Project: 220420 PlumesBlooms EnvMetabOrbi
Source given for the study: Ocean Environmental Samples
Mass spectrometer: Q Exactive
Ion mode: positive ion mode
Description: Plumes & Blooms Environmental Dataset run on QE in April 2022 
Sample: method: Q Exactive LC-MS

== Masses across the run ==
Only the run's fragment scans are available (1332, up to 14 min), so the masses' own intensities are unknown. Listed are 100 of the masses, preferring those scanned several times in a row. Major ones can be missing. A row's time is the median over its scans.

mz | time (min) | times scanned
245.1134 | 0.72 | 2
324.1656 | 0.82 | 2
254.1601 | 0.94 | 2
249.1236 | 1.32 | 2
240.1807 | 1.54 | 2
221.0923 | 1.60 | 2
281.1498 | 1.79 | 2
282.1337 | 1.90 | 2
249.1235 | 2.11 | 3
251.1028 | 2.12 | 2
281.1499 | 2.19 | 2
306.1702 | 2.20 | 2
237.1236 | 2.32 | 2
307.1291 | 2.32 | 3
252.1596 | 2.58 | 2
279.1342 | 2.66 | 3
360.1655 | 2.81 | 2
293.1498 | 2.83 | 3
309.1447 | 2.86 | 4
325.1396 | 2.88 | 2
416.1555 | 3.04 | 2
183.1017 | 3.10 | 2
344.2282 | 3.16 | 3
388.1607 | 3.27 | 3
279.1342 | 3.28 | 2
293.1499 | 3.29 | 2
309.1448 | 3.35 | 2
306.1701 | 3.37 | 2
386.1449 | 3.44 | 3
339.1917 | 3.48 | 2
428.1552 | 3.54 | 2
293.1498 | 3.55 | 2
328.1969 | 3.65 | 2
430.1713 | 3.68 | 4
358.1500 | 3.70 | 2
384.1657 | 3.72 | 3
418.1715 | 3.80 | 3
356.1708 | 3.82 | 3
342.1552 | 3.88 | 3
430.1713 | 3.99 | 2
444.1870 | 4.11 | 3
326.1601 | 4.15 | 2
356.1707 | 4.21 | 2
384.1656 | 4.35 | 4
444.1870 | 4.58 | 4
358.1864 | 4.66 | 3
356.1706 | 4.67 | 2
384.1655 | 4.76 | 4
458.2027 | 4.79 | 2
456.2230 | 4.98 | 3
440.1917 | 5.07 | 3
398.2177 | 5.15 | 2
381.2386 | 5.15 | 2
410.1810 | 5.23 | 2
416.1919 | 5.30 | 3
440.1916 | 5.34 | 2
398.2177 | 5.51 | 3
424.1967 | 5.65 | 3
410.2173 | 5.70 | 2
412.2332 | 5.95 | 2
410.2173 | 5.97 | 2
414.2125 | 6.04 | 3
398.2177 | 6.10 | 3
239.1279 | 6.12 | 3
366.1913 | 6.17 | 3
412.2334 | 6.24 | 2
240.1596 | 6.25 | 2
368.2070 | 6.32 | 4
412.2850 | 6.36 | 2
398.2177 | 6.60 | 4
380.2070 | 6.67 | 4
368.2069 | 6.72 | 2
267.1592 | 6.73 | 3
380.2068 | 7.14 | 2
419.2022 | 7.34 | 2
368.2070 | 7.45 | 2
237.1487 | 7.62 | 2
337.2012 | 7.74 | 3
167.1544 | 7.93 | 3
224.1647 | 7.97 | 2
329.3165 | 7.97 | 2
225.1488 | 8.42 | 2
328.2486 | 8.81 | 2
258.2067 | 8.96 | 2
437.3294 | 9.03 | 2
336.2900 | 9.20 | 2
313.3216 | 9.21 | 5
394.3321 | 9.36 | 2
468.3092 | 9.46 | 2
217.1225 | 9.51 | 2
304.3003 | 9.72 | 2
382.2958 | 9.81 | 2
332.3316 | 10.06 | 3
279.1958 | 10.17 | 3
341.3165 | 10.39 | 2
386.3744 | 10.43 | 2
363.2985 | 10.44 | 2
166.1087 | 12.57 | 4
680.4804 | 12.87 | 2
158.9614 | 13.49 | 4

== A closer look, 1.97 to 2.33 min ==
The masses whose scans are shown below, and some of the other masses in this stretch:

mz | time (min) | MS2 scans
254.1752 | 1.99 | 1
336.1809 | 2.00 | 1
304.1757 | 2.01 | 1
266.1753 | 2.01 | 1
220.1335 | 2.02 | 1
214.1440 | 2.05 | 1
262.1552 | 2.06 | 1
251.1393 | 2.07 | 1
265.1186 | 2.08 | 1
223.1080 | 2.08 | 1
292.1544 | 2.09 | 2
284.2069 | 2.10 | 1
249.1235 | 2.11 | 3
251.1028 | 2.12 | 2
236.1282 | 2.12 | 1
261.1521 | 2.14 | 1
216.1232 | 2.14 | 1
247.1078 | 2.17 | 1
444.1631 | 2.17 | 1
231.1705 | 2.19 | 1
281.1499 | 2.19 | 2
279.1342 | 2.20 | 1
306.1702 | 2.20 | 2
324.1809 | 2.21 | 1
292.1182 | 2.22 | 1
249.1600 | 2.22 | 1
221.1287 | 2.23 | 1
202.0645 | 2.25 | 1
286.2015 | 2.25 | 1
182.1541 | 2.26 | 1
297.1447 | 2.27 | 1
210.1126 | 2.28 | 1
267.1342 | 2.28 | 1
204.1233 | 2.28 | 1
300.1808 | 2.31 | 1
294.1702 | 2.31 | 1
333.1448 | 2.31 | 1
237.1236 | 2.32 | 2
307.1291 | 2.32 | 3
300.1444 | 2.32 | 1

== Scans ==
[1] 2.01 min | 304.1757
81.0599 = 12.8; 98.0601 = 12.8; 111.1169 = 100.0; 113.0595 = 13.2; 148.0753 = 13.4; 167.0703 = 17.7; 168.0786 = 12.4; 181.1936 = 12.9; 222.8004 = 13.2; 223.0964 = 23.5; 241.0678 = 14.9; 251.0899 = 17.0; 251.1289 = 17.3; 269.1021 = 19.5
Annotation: Best ion formula, uncertain: C14H26NO6+. The call may need more than this one scan. Confidence 0.56.
Peak formulas, by exact mass: 111.1169 = C8H15+; 113.0595 = C6H9O2+; 167.0703 = C9H11O3+; 168.0786 = C9H12O3+•; 223.0964 = C12H15O4+; 251.1289 = C14H19O4+
Chance of each structure for C14H22O6 [M+NH4]+: 0.13 C=C(C)C(=O)OCCOCCOCCOC(=O)C(=C)C; 0.87 none of these

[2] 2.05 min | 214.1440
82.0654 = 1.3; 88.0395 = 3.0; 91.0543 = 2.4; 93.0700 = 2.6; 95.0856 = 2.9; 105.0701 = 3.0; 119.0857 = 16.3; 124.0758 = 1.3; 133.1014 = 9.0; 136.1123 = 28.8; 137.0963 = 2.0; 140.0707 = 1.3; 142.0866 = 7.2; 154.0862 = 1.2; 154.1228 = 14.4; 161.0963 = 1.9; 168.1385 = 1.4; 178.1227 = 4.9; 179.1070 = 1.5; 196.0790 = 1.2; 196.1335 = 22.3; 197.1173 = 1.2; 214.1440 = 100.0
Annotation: The ion is C11H20NO3+. Confidence 1.00.
Peak formulas, by exact mass: 82.0654 = C5H8N+; 88.0395 = C3H6NO2+; 91.0543 = C7H7+; 93.0700 = C7H9+; 95.0856 = C7H11+; 105.0701 = C8H9+; 119.0857 = C9H11+; 124.0758 = C7H10NO+; 133.1014 = C10H13+; 136.1123 = C9H14N+; 137.0963 = C9H13O+; 140.0707 = C7H10NO2+; 142.0866 = C7H12NO2+; 154.0862 = C8H12NO2+; 154.1228 = C9H16NO+; 161.0963 = C11H13O+; 168.1385 = C10H18NO+; 178.1227 = C11H16NO+; 179.1070 = C11H15O2+; 196.1335 = C11H18NO2+; 197.1173 = C11H17O3+; 214.1440 = C11H20NO3+ (precursor)

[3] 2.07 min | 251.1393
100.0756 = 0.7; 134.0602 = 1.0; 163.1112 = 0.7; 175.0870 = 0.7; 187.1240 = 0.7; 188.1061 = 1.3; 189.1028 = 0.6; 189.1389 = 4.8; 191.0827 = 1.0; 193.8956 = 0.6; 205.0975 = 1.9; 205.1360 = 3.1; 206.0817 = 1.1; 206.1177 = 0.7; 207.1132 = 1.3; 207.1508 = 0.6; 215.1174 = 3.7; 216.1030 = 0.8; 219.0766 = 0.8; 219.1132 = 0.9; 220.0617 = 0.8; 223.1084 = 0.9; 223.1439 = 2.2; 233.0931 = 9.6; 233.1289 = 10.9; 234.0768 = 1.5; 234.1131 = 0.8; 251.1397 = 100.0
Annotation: The ion is C13H19N2O3+. Confidence 0.95.
Peak formulas, by exact mass: 100.0756 = C5H10NO+; 134.0602 = C8H8NO+; 163.1112 = C11H15O+; 175.0870 = C10H11N2O+; 187.1240 = C12H15N2+; 189.1028 = C11H13N2O+; 189.1389 = C12H17N2+; 191.0827 = C10H11N2O2+; 205.0975 = C11H13N2O2+; 206.0817 = C11H12NO3+; 206.1177 = C12H16NO2+; 207.1132 = C11H15N2O2+; 215.1174 = C13H15N2O+; 216.1030 = C13H14NO2+; 219.1132 = C12H15N2O2+; 223.1084 = C11H15N2O3+; 223.1439 = C12H19N2O2+; 233.1289 = C13H17N2O2+; 234.1131 = C13H16NO3+; 251.1397 = C13H19N2O3+ (precursor)

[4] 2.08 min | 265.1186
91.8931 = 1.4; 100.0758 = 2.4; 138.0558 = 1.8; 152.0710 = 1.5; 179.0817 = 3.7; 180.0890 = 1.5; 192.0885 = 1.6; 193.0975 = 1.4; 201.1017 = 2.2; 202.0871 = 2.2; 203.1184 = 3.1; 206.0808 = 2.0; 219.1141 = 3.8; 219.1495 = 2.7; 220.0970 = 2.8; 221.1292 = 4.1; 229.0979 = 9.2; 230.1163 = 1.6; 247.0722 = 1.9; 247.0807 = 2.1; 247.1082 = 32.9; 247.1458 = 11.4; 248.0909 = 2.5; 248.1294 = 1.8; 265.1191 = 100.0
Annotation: Best ion formula, uncertain: C13H17N2O4+. Confidence 0.75.
Peak formulas, by exact mass: 100.0758 = C5H10NO+; 138.0558 = C7H8NO2+; 152.0710 = C8H10NO2+; 179.0817 = C9H11N2O2+; 193.0975 = C10H13N2O2+; 201.1017 = C12H13N2O+; 202.0871 = C12H12NO2+; 203.1184 = C12H15N2O+; 206.0808 = C11H12NO3+; 220.0970 = C12H14NO3+; 221.1292 = C12H17N2O2+; 229.0979 = C13H13N2O2+; 247.1082 = C13H15N2O3+; 265.1191 = C13H17N2O4+ (precursor)

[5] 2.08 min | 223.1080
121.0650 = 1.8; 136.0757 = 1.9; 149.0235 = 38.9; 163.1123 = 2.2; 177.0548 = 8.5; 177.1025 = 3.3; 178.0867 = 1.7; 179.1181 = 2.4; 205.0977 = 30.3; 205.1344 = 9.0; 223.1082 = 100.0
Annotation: The ion is C11H15N2O3+. Confidence 1.00.
Peak formulas, by exact mass: 121.0650 = C8H9O+; 136.0757 = C8H10NO+; 149.0235 = C8H5O3+; 177.0548 = C10H9O3+; 177.1025 = C10H13N2O+; 178.0867 = C10H12NO2+; 179.1181 = C10H15N2O+; 205.0977 = C11H13N2O2+; 223.1082 = C11H15N2O3+ (precursor)

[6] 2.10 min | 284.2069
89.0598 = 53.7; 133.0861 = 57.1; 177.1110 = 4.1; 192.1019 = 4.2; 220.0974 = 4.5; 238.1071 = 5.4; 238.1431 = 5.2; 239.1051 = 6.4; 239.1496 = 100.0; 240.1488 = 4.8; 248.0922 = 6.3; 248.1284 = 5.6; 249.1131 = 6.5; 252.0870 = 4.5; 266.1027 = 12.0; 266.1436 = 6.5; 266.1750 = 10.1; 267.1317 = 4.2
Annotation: Likely formula C12H26O6 ([M+NH4]+, ion C12H30NO6+). Confidence 0.90.
Peak formulas, by exact mass: 89.0598 = C4H9O2+; 133.0861 = C6H13O3+; 239.1496 = C10H23O6+
Chance of each structure for C12H26O6 [M+NH4]+: 0.41 3,6,9,12,15-Pentaoxaheptadecan-1-ol, CCOCCOCCOCCOCCOCCO; 0.59 none of these

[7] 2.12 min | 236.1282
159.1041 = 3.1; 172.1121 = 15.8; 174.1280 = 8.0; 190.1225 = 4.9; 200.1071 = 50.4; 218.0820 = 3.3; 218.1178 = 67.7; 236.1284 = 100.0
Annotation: Likely formula C13H17NO3 ([M+H]+, ion C13H18NO3+). Confidence 0.92.
Peak formulas, by exact mass: 172.1121 = C12H14N+; 174.1280 = C12H16N+; 190.1225 = C12H16NO+; 200.1071 = C13H14NO+; 218.1178 = C13H16NO2+; 236.1284 = C13H18NO3+ (precursor)
Chance of each structure for C13H17NO3 [M+H]+: 0.08 Virosine B, O=C1C=C2CC3C(O)CC2(O1)C1CCCCN31; 0.04 O=C1C=C2CC(O)C3CC2(O1)C1CCCCN31; 0.88 none of these

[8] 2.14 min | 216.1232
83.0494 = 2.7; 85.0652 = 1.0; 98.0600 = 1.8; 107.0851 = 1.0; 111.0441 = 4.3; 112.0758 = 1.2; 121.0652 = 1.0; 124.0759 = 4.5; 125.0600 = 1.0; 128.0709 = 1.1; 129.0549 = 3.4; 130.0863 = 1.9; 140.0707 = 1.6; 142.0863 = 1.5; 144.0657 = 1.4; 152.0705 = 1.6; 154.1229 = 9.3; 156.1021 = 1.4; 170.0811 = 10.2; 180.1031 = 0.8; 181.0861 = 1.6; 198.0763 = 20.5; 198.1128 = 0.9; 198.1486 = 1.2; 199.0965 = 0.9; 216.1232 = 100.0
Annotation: Likely formula C10H17NO4 ([M+H]+, ion C10H18NO4+). Confidence 0.74.
Peak formulas, by exact mass: 83.0494 = C5H7O+; 85.0652 = C5H9O+; 98.0600 = C5H8NO+; 107.0851 = C8H11+; 111.0441 = C6H7O2+; 112.0758 = C6H10NO+; 121.0652 = C8H9O+; 124.0759 = C7H10NO+; 125.0600 = C7H9O2+; 128.0709 = C6H10NO2+; 129.0549 = C6H9O3+; 130.0863 = C6H12NO2+; 140.0707 = C7H10NO2+; 142.0863 = C7H12NO2+; 144.0657 = C6H10NO3+; 152.0705 = C8H10NO2+; 154.1229 = C9H16NO+; 156.1021 = C8H14NO2+; 170.0811 = C8H12NO3+; 181.0861 = C10H13O3+; 198.1128 = C10H16NO3+; 199.0965 = C10H15O4+; 216.1232 = C10H18NO4+ (precursor)

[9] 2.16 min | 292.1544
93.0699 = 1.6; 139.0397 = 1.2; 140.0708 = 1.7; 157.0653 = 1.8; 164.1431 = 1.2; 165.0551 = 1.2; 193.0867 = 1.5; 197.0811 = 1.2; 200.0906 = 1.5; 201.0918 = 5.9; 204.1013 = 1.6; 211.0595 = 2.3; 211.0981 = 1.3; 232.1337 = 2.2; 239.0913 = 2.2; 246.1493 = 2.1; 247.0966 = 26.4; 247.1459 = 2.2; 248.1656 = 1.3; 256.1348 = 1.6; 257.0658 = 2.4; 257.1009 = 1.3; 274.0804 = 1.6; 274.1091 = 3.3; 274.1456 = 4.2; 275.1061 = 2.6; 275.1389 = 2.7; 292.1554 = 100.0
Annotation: The ion is C16H22NO4+. Confidence 0.97.
Peak formulas, by exact mass: 93.0699 = C7H9+; 139.0397 = C7H7O3+; 140.0708 = C7H10NO2+; 157.0653 = C11H9O+; 164.1431 = C11H18N+; 165.0551 = C9H9O3+; 193.0867 = C11H13O3+; 197.0811 = C10H13O4+; 201.0918 = C13H13O2+; 204.1013 = C12H14NO2+; 232.1337 = C14H18NO2+; 246.1493 = C15H20NO2+; 247.0966 = C14H15O4+; 248.1656 = C15H22NO2+; 292.1554 = C16H22NO4+ (precursor)

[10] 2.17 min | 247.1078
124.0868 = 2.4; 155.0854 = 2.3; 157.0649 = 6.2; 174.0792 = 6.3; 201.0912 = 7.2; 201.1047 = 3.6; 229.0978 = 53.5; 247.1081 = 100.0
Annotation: The ion is C13H15N2O3+. Confidence 1.00.
Peak formulas, by exact mass: 155.0854 = C12H11+; 157.0649 = C11H9O+; 174.0792 = C10H10N2O+•; 229.0978 = C13H13N2O2+; 247.1081 = C13H15N2O3+ (precursor)

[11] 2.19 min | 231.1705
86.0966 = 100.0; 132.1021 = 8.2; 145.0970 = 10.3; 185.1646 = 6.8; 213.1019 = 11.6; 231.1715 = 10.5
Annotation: [M+H]+ of C11H22N2O3; a weak lead is H-Ile-Val-OH, CCC(C)C(N)C(=O)NC(C(=O)O)C(C)C or something close to it. Confidence 0.54.
Peak formulas, by exact mass: 86.0966 = C5H12N+; 132.1021 = C6H14NO2+; 145.0970 = C6H13N2O2+; 185.1646 = C10H21N2O+; 231.1715 = C11H23N2O3+ (precursor)
Chance of each structure for C11H22N2O3 [M+H]+: 0.49 H-Ile-Val-OH, CCC(C)C(N)C(=O)NC(C(=O)O)C(C)C; 0.06 Leucylvaline, CC(C)CC(N)C(=O)NC(C(=O)O)C(C)C; 0.45 none of these

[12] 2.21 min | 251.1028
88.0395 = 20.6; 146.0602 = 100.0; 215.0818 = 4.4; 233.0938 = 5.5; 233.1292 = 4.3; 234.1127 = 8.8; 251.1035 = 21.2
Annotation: The ion is C12H15N2O4+. Confidence 1.00.
Peak formulas, by exact mass: 88.0395 = C3H6NO2+; 146.0602 = C9H8NO+; 215.0818 = C12H11N2O2+; 251.1035 = C12H15N2O4+ (precursor)

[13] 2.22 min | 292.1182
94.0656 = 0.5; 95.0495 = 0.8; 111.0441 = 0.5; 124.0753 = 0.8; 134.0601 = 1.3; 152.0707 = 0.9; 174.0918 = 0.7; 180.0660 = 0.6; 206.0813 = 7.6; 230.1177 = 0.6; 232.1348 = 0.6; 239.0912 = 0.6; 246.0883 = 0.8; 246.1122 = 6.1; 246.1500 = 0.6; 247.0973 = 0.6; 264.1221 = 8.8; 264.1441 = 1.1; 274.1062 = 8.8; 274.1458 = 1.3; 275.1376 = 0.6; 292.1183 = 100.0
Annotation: The ion is C15H18NO5+.

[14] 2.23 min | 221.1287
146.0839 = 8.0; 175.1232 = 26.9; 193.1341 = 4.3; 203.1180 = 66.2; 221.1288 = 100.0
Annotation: Likely formula C12H16N2O2 ([M+H]+, ion C12H17N2O2+). Confidence 0.75.
Peak formulas, by exact mass: 146.0839 = C9H10N2+•; 175.1232 = C11H15N2+; 193.1341 = C11H17N2O+; 203.1180 = C12H15N2O+; 221.1288 = C12H17N2O2+ (precursor)

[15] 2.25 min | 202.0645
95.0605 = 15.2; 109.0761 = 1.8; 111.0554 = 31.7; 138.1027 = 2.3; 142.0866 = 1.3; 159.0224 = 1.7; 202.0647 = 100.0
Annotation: Likely formula C7H11N3O2S ([M+H]+, ion C7H12N3O2S+). Confidence 0.72.
Peak formulas, by exact mass: 95.0605 = C5H7N2+; 109.0761 = C6H9N2+; 111.0554 = C5H7N2O+; 138.1027 = C7H12N3+; 142.0866 = C7H12NO2+; 159.0224 = C5H7N2O2S+; 202.0647 = C7H12N3O2S+ (precursor)

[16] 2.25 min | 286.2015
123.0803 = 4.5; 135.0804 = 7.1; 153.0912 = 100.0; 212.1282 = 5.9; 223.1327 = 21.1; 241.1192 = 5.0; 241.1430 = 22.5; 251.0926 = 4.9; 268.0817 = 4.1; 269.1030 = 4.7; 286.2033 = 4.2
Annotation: Likely formula C15H24O4 ([M+NH4]+, ion C15H28NO4+). Confidence 0.83.
Peak formulas, by exact mass: 123.0803 = C8H11O+; 135.0804 = C9H11O+; 153.0912 = C9H13O2+; 212.1282 = C11H18NO3+; 223.1327 = C13H19O3+; 241.1430 = C13H21O4+; 286.2033 = C15H28NO4+ (precursor)

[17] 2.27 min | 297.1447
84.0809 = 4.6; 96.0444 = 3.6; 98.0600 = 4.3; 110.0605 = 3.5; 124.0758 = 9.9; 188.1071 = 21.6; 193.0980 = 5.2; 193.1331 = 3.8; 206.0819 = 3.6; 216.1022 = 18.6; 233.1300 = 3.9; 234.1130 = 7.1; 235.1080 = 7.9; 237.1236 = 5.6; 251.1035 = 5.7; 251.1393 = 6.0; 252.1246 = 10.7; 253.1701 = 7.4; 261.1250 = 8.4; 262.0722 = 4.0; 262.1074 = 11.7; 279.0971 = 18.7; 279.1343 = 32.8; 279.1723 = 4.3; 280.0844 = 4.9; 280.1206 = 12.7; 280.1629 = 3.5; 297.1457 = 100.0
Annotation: The ion is C14H21N2O5+. Confidence 0.93.
Peak formulas, by exact mass: 84.0809 = C5H10N+; 96.0444 = C5H6NO+; 98.0600 = C5H8NO+; 110.0605 = C6H8NO+; 124.0758 = C7H10NO+; 188.1071 = C12H14NO+; 193.0980 = C10H13N2O2+; 193.1331 = C11H17N2O+; 206.0819 = C11H12NO3+; 216.1022 = C13H14NO2+; 234.1130 = C13H16NO3+; 235.1080 = C12H15N2O3+; 237.1236 = C12H17N2O3+; 251.1035 = C12H15N2O4+; 251.1393 = C13H19N2O3+; 262.1074 = C14H16NO4+; 279.1343 = C14H19N2O4+; 297.1457 = C14H21N2O5+ (precursor)

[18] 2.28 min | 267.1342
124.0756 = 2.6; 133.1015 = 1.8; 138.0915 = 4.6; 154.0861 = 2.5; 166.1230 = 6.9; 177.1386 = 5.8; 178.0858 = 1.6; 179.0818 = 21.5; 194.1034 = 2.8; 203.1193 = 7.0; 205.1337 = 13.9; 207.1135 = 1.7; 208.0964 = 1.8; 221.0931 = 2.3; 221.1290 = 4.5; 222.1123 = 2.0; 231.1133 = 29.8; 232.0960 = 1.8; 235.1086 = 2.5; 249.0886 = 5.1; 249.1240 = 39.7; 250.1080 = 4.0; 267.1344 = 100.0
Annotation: Likely formula C13H18N2O4 ([M+H]+, ion C13H19N2O4+). Confidence 0.75.
Peak formulas, by exact mass: 124.0756 = C7H10NO+; 133.1015 = C10H13+; 138.0915 = C8H12NO+; 154.0861 = C8H12NO2+; 166.1230 = C10H16NO+; 177.1386 = C11H17N2+; 178.0858 = C10H12NO2+; 179.0818 = C9H11N2O2+; 205.1337 = C12H17N2O+; 207.1135 = C11H15N2O2+; 208.0964 = C11H14NO3+; 221.0931 = C11H13N2O3+; 221.1290 = C12H17N2O2+; 222.1123 = C12H16NO3+; 231.1133 = C13H15N2O2+; 235.1086 = C12H15N2O3+; 249.1240 = C13H17N2O3+; 250.1080 = C13H16NO4+; 267.1344 = C13H19N2O4+ (precursor)

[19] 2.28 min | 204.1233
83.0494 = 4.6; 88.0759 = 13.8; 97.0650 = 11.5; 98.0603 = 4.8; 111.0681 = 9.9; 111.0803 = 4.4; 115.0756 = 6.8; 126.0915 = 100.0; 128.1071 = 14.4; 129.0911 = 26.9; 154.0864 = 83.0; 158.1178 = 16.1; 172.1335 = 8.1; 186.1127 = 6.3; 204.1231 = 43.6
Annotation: The ion is C9H18NO4+. Confidence 1.00.
Peak formulas, by exact mass: 83.0494 = C5H7O+; 88.0759 = C4H10NO+; 97.0650 = C6H9O+; 98.0603 = C5H8NO+; 111.0803 = C7H11O+; 115.0756 = C6H11O2+; 126.0915 = C7H12NO+; 128.1071 = C7H14NO+; 129.0911 = C7H13O2+; 154.0864 = C8H12NO2+; 158.1178 = C8H16NO2+; 186.1127 = C9H16NO3+; 204.1231 = C9H18NO4+ (precursor)

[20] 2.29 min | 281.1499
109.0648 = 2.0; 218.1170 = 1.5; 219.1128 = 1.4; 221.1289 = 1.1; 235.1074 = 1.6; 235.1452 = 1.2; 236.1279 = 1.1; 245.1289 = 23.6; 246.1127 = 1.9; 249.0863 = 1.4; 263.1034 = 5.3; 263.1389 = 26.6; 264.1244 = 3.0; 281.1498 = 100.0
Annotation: The ion is C14H21N2O4+. Confidence 0.99.
Peak formulas, by exact mass: 109.0648 = C7H9O+; 218.1170 = C13H16NO2+; 219.1128 = C12H15N2O2+; 221.1289 = C12H17N2O2+; 235.1074 = C12H15N2O3+; 235.1452 = C13H19N2O2+; 236.1279 = C13H18NO3+; 245.1289 = C14H17N2O2+; 246.1127 = C14H16NO3+; 263.1389 = C14H19N2O3+; 281.1498 = C14H21N2O4+ (precursor)
Chance of each structure for C14H20N2O4 [M+H]+: 0.16 NCCCC(NC(Cc1ccccc1)C(=O)O)C(=O)O; 0.09 2,5-bis(propylamino)terephthalic acid, CCCNc1cc(C(=O)O)c(NCCC)cc1C(=O)O; 0.75 none of these

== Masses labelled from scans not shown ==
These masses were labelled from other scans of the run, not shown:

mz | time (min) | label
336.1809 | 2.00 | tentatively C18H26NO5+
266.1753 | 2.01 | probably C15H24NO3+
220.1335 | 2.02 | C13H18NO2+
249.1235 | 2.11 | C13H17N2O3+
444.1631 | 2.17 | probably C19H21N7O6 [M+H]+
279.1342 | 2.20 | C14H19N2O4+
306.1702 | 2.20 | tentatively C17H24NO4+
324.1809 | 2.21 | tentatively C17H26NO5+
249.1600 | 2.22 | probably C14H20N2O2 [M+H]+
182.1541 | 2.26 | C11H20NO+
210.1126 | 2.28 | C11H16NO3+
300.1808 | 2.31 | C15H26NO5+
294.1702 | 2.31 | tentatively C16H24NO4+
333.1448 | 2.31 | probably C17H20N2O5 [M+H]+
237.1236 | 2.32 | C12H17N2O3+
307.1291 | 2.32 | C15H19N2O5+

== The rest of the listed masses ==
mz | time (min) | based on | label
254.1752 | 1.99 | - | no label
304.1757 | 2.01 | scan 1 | tentatively C14H26NO6+
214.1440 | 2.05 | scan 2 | C11H20NO3+
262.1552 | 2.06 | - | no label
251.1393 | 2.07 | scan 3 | C13H19N2O3+
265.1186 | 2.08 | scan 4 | tentatively C13H17N2O4+
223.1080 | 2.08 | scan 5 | C11H15N2O3+
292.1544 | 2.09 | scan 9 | C16H22NO4+
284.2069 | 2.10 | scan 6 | probably C12H26O6 [M+NH4]+
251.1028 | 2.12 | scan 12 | C12H15N2O4+
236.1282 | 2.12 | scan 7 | probably C13H17NO3 [M+H]+
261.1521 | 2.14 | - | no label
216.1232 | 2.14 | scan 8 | probably C10H17NO4 [M+H]+
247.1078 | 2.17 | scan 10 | C13H15N2O3+
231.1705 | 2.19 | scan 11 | tentatively H-Ile-Val-OH or an isomer, C11H22N2O3 [M+H]+
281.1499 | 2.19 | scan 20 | C14H21N2O4+
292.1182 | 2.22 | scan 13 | probably C15H18NO5+
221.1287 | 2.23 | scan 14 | probably C12H16N2O2 [M+H]+
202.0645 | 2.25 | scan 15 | probably C7H11N3O2S [M+H]+
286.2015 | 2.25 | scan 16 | probably C15H24O4 [M+NH4]+
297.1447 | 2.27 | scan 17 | C14H21N2O5+
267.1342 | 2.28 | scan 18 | probably C13H18N2O4 [M+H]+
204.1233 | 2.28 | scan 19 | C9H18NO4+
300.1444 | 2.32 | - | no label